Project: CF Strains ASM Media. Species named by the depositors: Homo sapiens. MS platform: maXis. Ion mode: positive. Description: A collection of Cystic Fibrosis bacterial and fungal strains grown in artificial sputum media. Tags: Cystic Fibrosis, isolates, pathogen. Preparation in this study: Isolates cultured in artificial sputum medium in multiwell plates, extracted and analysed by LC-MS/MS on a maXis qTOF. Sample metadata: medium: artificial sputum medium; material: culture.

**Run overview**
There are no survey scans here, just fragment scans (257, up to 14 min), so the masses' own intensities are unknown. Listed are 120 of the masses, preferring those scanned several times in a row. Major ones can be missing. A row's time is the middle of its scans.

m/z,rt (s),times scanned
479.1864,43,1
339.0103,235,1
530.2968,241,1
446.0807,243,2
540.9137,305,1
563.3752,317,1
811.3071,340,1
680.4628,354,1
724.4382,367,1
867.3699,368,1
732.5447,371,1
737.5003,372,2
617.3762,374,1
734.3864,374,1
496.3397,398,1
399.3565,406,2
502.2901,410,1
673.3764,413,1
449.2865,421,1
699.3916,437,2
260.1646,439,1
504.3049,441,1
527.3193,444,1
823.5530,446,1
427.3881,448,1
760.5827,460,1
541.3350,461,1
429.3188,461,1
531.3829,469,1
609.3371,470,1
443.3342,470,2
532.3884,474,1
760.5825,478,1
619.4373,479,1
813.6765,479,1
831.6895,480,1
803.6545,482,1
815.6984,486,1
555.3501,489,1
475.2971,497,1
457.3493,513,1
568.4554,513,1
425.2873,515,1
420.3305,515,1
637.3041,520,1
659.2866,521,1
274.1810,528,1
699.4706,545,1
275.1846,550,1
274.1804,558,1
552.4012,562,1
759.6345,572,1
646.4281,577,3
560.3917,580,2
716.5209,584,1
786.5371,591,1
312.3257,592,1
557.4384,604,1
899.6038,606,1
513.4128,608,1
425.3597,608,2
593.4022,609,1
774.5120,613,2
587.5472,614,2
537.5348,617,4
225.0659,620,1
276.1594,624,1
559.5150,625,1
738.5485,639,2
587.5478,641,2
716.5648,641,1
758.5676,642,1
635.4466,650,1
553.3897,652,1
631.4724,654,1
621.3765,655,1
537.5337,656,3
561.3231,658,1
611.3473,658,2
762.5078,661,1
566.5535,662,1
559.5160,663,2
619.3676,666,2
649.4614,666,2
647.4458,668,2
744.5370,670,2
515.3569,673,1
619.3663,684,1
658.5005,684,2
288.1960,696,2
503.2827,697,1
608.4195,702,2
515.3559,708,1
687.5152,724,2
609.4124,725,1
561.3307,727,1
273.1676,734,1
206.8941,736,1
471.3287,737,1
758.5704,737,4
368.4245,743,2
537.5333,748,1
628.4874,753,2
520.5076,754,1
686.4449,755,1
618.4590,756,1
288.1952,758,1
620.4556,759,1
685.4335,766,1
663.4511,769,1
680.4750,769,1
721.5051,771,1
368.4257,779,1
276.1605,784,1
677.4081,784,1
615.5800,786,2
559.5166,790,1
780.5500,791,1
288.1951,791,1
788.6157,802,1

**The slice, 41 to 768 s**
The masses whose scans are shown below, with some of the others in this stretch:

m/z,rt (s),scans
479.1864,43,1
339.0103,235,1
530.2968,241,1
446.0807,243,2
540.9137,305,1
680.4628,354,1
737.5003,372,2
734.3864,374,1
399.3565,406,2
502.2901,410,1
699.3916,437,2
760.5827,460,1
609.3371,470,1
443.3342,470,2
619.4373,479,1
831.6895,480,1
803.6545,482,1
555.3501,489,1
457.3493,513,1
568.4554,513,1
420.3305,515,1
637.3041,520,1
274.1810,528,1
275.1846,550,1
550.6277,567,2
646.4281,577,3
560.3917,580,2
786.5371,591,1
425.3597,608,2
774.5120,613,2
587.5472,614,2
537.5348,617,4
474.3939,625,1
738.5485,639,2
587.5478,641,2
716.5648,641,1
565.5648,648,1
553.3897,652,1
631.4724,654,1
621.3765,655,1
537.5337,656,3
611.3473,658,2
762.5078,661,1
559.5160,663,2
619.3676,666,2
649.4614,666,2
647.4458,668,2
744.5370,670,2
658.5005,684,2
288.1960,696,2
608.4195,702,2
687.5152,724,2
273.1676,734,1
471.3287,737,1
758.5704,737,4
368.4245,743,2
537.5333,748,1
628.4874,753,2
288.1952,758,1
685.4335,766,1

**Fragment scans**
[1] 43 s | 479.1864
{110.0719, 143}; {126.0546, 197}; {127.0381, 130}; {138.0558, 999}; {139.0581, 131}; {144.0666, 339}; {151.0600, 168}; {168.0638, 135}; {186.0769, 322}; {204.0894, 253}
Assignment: Ion C19H31N2O12+, likely [M+H]+ of C19H30N2O12; structure open. (p = 0.82).
Peak assignments: m/z 186.0769 C8H12NO4+; m/z 151.0600 C5H11O5+; m/z 144.0666 C6H10NO3+; m/z 138.0558 C7H8NO2+; m/z 127.0381 C6H7O3+; m/z 126.0546 C6H8NO2+
Candidates, with the chance of each: (NAG)(NAM)-None, CC(=O)NC1C(OC2C(CO)OC(O)C(NC(C)=O)C2OC(C)C(=O)O)OC(CO)C(O)C1O as [M+H-H2O]+, p=14%; (NAG)(anNAM)-None, CC(=O)NC1C(OC2C3COC(O3)C(NC(C)=O)C2OC(C)C(=O)O)OC(CO)C(O)C1O as [M+H]+, p=10%; something else, p=76%

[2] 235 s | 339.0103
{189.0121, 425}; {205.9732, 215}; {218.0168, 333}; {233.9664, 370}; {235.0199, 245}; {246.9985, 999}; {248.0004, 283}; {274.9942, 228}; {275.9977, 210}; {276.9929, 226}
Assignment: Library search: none. Ranked ion formulas (unconfirmed): C10H12ClF3KN2O3+ 0.10. Mass differences fit CH2O2 + H2O to 274.9942.

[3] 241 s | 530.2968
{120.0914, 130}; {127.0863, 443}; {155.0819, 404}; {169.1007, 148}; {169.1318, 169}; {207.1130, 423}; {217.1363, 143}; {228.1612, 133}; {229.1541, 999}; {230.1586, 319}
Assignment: Tentative composition C27H40N5O6+. A better scan would help confirm this. (p = 0.79).
Peak assignments: m/z 229.1541 C11H21N2O3+; m/z 228.1612 C12H22NO3+; m/z 207.1130 C11H15N2O2+; m/z 169.1007 C13H13+; m/z 155.0819 C7H11N2O2+; m/z 127.0863 C6H11N2O+
Candidates for C27H39N5O6 [M+H]+, with the chance of each: CCC(C)C(NC(=O)C1CCCN1C(=O)C(Cc1ccccc1)NC(=O)C1CCCN1C(=O)CN)C(=O)O, p=10%; CC(C)CC(NC(=O)C1CCCN1C(=O)C(Cc1ccccc1)NC(=O)C1CCCN1C(=O)CN)C(=O)O, p=5%; something else, p=85%

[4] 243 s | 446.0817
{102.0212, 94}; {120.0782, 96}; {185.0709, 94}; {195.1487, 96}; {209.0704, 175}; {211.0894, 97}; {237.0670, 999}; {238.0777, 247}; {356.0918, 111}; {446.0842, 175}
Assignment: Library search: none. Ranked ion formulas (unconfirmed): C18H21N3NaO5S2+ 0.13.

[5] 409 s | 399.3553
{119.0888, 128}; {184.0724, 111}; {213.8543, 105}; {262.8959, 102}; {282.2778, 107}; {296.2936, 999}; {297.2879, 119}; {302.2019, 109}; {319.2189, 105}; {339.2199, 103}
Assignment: Ion C23H47N2O3+, likely [M+H]+ of C23H46N2O3; structure open. A better scan would help confirm this. (p = 0.87).
Peak assignments: m/z 297.2879 C18H37N2O+ (C5H10O2 lost); m/z 296.2936 C19H38NO+ (C4H9NO2 lost); m/z 282.2778 C18H36NO+ (C5H11NO2 lost)
Candidates for C23H46N2O3 [M+H]+, with the chance of each: pendecamaine, CCCCCCCCCCCCCCCC(=O)NCCC[N+](C)(C)CC(=O)[O-], p=39%; something else, p=61%

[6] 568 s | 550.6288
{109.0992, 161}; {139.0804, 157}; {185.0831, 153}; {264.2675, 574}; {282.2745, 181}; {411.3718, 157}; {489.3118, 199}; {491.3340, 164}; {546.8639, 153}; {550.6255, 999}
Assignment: Tentative composition C38H80N+. Some main peaks are unassigned, so the spectrum may be mixed.

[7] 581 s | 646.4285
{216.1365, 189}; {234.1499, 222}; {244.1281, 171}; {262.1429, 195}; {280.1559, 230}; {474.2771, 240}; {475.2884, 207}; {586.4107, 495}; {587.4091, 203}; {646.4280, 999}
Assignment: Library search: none. Formula: undetermined. Mass differences fit C2H4O2 to 586.4107.

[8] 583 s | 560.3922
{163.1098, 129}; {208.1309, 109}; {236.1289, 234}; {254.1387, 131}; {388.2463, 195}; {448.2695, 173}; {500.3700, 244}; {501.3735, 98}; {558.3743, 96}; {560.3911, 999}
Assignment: Ion C31H55NNaO6+, likely [M+Na]+ of C31H55NO6; structure open. (p = 0.79).
Peak assignments: m/z 560.3911 C31H55NNaO6+ precursor; m/z 500.3700 C29H51NNaO4+ (C2H4O2 lost); m/z 448.2695 C23H39NNaO6+ (C8H16 lost); m/z 388.2463 C21H35NNaO4+ (C10H20O2 lost); m/z 254.1387 C13H20NO4+; m/z 236.1289 C13H18NO3+; m/z 208.1309 C10H19NNaO2+; m/z 163.1098 C9H16NaO+

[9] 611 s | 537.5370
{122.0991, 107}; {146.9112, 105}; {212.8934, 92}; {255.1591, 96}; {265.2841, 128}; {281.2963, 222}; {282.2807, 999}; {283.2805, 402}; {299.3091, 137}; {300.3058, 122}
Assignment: Tentative composition C34H69N2O2+. (p = 0.61).
Peak assignments: m/z 282.2807 C18H36NO+; m/z 281.2963 C18H37N2+
Candidates for C34H68N2O2 [M+H]+, with the chance of each: N-[2-(hexadecanoylamino)ethyl]hexadecanamide, CCCCCCCCCCCCCCCC(=O)NCCNC(=O)CCCCCCCCCCCCCCC, p=20%; 2-hexyl-N-[2-(2-hexyldecanoylamino)ethyl]decanamide, CCCCCCCCC(CCCCCC)C(=O)NCCNC(=O)C(CCCCCC)CCCCCCCC, p=3%; something else, p=77%

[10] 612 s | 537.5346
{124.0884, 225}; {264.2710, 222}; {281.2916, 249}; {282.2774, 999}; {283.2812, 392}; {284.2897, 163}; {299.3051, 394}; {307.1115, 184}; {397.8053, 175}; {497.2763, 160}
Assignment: Tentative composition C34H69N2O2+. A better scan would help confirm this. Some main peaks are unassigned, so the spectrum may be mixed.

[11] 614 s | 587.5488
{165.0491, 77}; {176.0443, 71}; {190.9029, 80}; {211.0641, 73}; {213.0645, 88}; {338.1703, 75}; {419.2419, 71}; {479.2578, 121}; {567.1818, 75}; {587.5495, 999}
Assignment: Tentative composition C36H72N2NaO2+. This ion alone may not settle the call.

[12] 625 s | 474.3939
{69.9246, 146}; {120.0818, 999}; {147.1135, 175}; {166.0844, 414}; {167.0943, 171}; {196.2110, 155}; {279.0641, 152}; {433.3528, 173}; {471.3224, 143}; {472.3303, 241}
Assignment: Ion C30H52NO3+, likely [M+H]+ of C30H51NO3; structure open. Some main peaks are unassigned, so the spectrum may be mixed.

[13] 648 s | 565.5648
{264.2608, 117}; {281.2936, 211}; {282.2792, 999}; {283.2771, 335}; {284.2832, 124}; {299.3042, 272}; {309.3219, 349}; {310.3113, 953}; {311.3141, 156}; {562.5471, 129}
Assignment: Tentatively N-[2-(hexadecanoylamino)ethyl]octadecanamide, CCCCCCCCCCCCCCCCCC(=O)NCCNC(=O)CCCCCCCCCCCCCCC or a related isomer (C36H72N2O2, [M+H]+). A better scan would help confirm this. (p = 0.68).
Peak assignments: m/z 310.3113 C20H40NO+; m/z 299.3042 C18H39N2O+; m/z 282.2792 C18H36NO+; m/z 281.2936 C18H37N2+

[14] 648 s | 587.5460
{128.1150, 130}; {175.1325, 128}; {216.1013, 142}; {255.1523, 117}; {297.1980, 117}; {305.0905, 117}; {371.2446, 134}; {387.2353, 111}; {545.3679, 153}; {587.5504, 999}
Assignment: Tentative composition C36H72N2NaO2+. This ion alone may not settle the call.

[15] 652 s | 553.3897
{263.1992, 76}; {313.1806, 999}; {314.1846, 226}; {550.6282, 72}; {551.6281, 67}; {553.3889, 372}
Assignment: Ion C30H58NaO5S+, likely [M+Na]+ of C30H58O5S; structure open. (p = 0.71).
Peak assignments: m/z 553.3889 C30H58NaO5S+ precursor; m/z 313.1806 C15H30NaO3S+
Candidates for C30H58O5S [M+Na]+, with the chance of each: Didodecyl 3,3'-sulphinylbispropionate, CCCCCCCCCCCCOC(=O)CC[S+]([O-])CCC(=O)OCCCCCCCCCCCC, p=37%; something else, p=63%

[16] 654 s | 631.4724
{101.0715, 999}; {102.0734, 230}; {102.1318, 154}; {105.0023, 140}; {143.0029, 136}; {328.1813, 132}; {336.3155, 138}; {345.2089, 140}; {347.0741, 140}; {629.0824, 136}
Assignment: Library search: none. Formula: undetermined. By mass alone: 101.0715 C4H9N2O+.

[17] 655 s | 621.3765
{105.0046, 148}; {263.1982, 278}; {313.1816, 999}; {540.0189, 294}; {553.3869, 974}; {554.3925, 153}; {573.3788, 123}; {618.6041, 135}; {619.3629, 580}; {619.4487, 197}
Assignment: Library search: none. Formula: undetermined.

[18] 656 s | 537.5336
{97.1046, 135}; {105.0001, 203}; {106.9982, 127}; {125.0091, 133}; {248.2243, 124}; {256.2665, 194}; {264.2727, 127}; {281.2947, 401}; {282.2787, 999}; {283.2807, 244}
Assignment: Tentative composition C34H69N2O2+. A better scan would help confirm this.

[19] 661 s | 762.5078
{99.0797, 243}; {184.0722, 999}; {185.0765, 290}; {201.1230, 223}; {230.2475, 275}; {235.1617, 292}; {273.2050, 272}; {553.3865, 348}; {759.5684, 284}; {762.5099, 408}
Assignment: Tentative composition C43H73NO8P+. (p = 0.58).
Peak assignments: m/z 762.5099 C43H73NO8P+ precursor; m/z 273.2050 C15H29O4+; m/z 230.2475 C14H32NO+; m/z 184.0722 C5H15NO4P+; m/z 99.0797 C6H11O+

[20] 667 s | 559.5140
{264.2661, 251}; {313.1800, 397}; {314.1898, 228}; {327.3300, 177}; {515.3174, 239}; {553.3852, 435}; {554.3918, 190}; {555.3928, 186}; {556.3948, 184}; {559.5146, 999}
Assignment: Tentative composition C34H68N2NaO2+. This ion alone may not settle the call. Some main peaks are unassigned, so the spectrum may be mixed.

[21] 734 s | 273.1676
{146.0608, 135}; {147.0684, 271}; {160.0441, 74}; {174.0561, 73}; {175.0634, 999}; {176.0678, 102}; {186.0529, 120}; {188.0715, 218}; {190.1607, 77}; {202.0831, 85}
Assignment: Tentative composition C17H22NO2+. What was isolated is the M+1 isotope of that ion. (p = 0.57)

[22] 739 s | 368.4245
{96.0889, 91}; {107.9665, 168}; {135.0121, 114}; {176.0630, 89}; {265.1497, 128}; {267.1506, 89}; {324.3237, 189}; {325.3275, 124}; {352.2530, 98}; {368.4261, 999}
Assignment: Tentative composition C25H54N+. A better scan would help confirm this.

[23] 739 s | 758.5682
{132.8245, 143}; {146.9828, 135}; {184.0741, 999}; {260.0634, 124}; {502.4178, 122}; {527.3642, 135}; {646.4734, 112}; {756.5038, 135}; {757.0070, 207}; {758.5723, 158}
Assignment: Ion C42H81NO8P+, likely [M+H]+ of C42H80NO8P; structure open.

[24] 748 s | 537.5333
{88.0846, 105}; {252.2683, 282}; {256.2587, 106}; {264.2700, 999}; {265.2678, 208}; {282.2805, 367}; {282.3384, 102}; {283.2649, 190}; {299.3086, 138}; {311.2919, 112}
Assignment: Tentative composition C34H69N2O2+. (p = 0.63).
Peak assignments: m/z 311.2919 C20H39O2+; m/z 283.2649 C18H35O2+; m/z 282.2805 C18H36NO+; m/z 264.2700 C18H34N+; m/z 252.2683 C17H34N+

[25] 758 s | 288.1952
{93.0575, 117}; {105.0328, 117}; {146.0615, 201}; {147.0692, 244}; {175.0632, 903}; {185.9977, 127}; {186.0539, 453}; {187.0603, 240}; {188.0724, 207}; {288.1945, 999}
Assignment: Tentative composition C18H26NO2+.

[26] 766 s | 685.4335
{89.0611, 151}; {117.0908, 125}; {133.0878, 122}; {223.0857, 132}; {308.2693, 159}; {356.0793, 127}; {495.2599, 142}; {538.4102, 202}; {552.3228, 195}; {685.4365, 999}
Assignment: Tentative composition C42H63NaO4P+. This ion alone may not settle the call.

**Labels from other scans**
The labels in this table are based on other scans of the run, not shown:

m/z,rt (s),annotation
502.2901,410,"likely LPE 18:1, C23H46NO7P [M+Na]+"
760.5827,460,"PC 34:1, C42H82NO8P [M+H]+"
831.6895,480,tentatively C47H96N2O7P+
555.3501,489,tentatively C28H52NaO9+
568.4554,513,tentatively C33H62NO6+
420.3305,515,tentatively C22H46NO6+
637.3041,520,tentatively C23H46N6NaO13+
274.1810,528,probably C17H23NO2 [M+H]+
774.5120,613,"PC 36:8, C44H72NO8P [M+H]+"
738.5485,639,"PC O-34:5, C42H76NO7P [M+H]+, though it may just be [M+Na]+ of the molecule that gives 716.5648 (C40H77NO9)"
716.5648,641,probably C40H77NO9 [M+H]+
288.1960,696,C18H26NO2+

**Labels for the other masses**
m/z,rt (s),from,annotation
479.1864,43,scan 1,probably C19H30N2O12 [M+H]+
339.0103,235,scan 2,unknown
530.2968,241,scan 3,tentatively C27H40N5O6+
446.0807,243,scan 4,unknown
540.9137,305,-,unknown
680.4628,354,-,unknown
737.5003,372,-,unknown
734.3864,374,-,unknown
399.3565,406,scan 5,probably C23H46N2O3 [M+H]+
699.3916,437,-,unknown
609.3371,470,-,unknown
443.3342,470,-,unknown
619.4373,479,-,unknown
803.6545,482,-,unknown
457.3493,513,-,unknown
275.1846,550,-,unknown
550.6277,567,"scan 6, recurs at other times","tentatively C38H80N+ (the spectrum may be mixed) (perhaps background, or a peak's tail)"
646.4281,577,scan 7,unknown
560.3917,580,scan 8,probably C31H55NO6 [M+Na]+
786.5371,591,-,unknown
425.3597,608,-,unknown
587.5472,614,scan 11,tentatively C36H72N2NaO2+
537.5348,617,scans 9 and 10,tentatively C34H69N2O2+
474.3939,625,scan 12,probably C30H51NO3 [M+H]+ (the spectrum may be mixed)
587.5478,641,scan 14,tentatively C36H72N2NaO2+
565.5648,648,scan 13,"tentatively N-[2-(hexadecanoylamino)ethyl]octadecanamide or an isomer, C36H72N2O2 [M+H]+, usually a lab contaminant"
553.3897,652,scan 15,probably C30H58O5S [M+Na]+
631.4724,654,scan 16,unknown
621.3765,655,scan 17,unknown
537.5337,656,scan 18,tentatively C34H69N2O2+
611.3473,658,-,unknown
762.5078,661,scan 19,tentatively C43H73NO8P+
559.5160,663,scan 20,tentatively C34H68N2NaO2+ (the spectrum may be mixed)
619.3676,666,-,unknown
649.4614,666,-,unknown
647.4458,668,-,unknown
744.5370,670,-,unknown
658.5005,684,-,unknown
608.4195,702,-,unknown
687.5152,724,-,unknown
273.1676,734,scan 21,perhaps an isotope peak of C17H22NO2+
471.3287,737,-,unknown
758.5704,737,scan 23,probably C42H80NO8P [M+H]+
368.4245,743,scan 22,tentatively C25H54N+
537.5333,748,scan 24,tentatively C34H69N2O2+
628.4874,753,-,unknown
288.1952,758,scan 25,tentatively C18H26NO2+
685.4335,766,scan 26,tentatively C42H63NaO4P+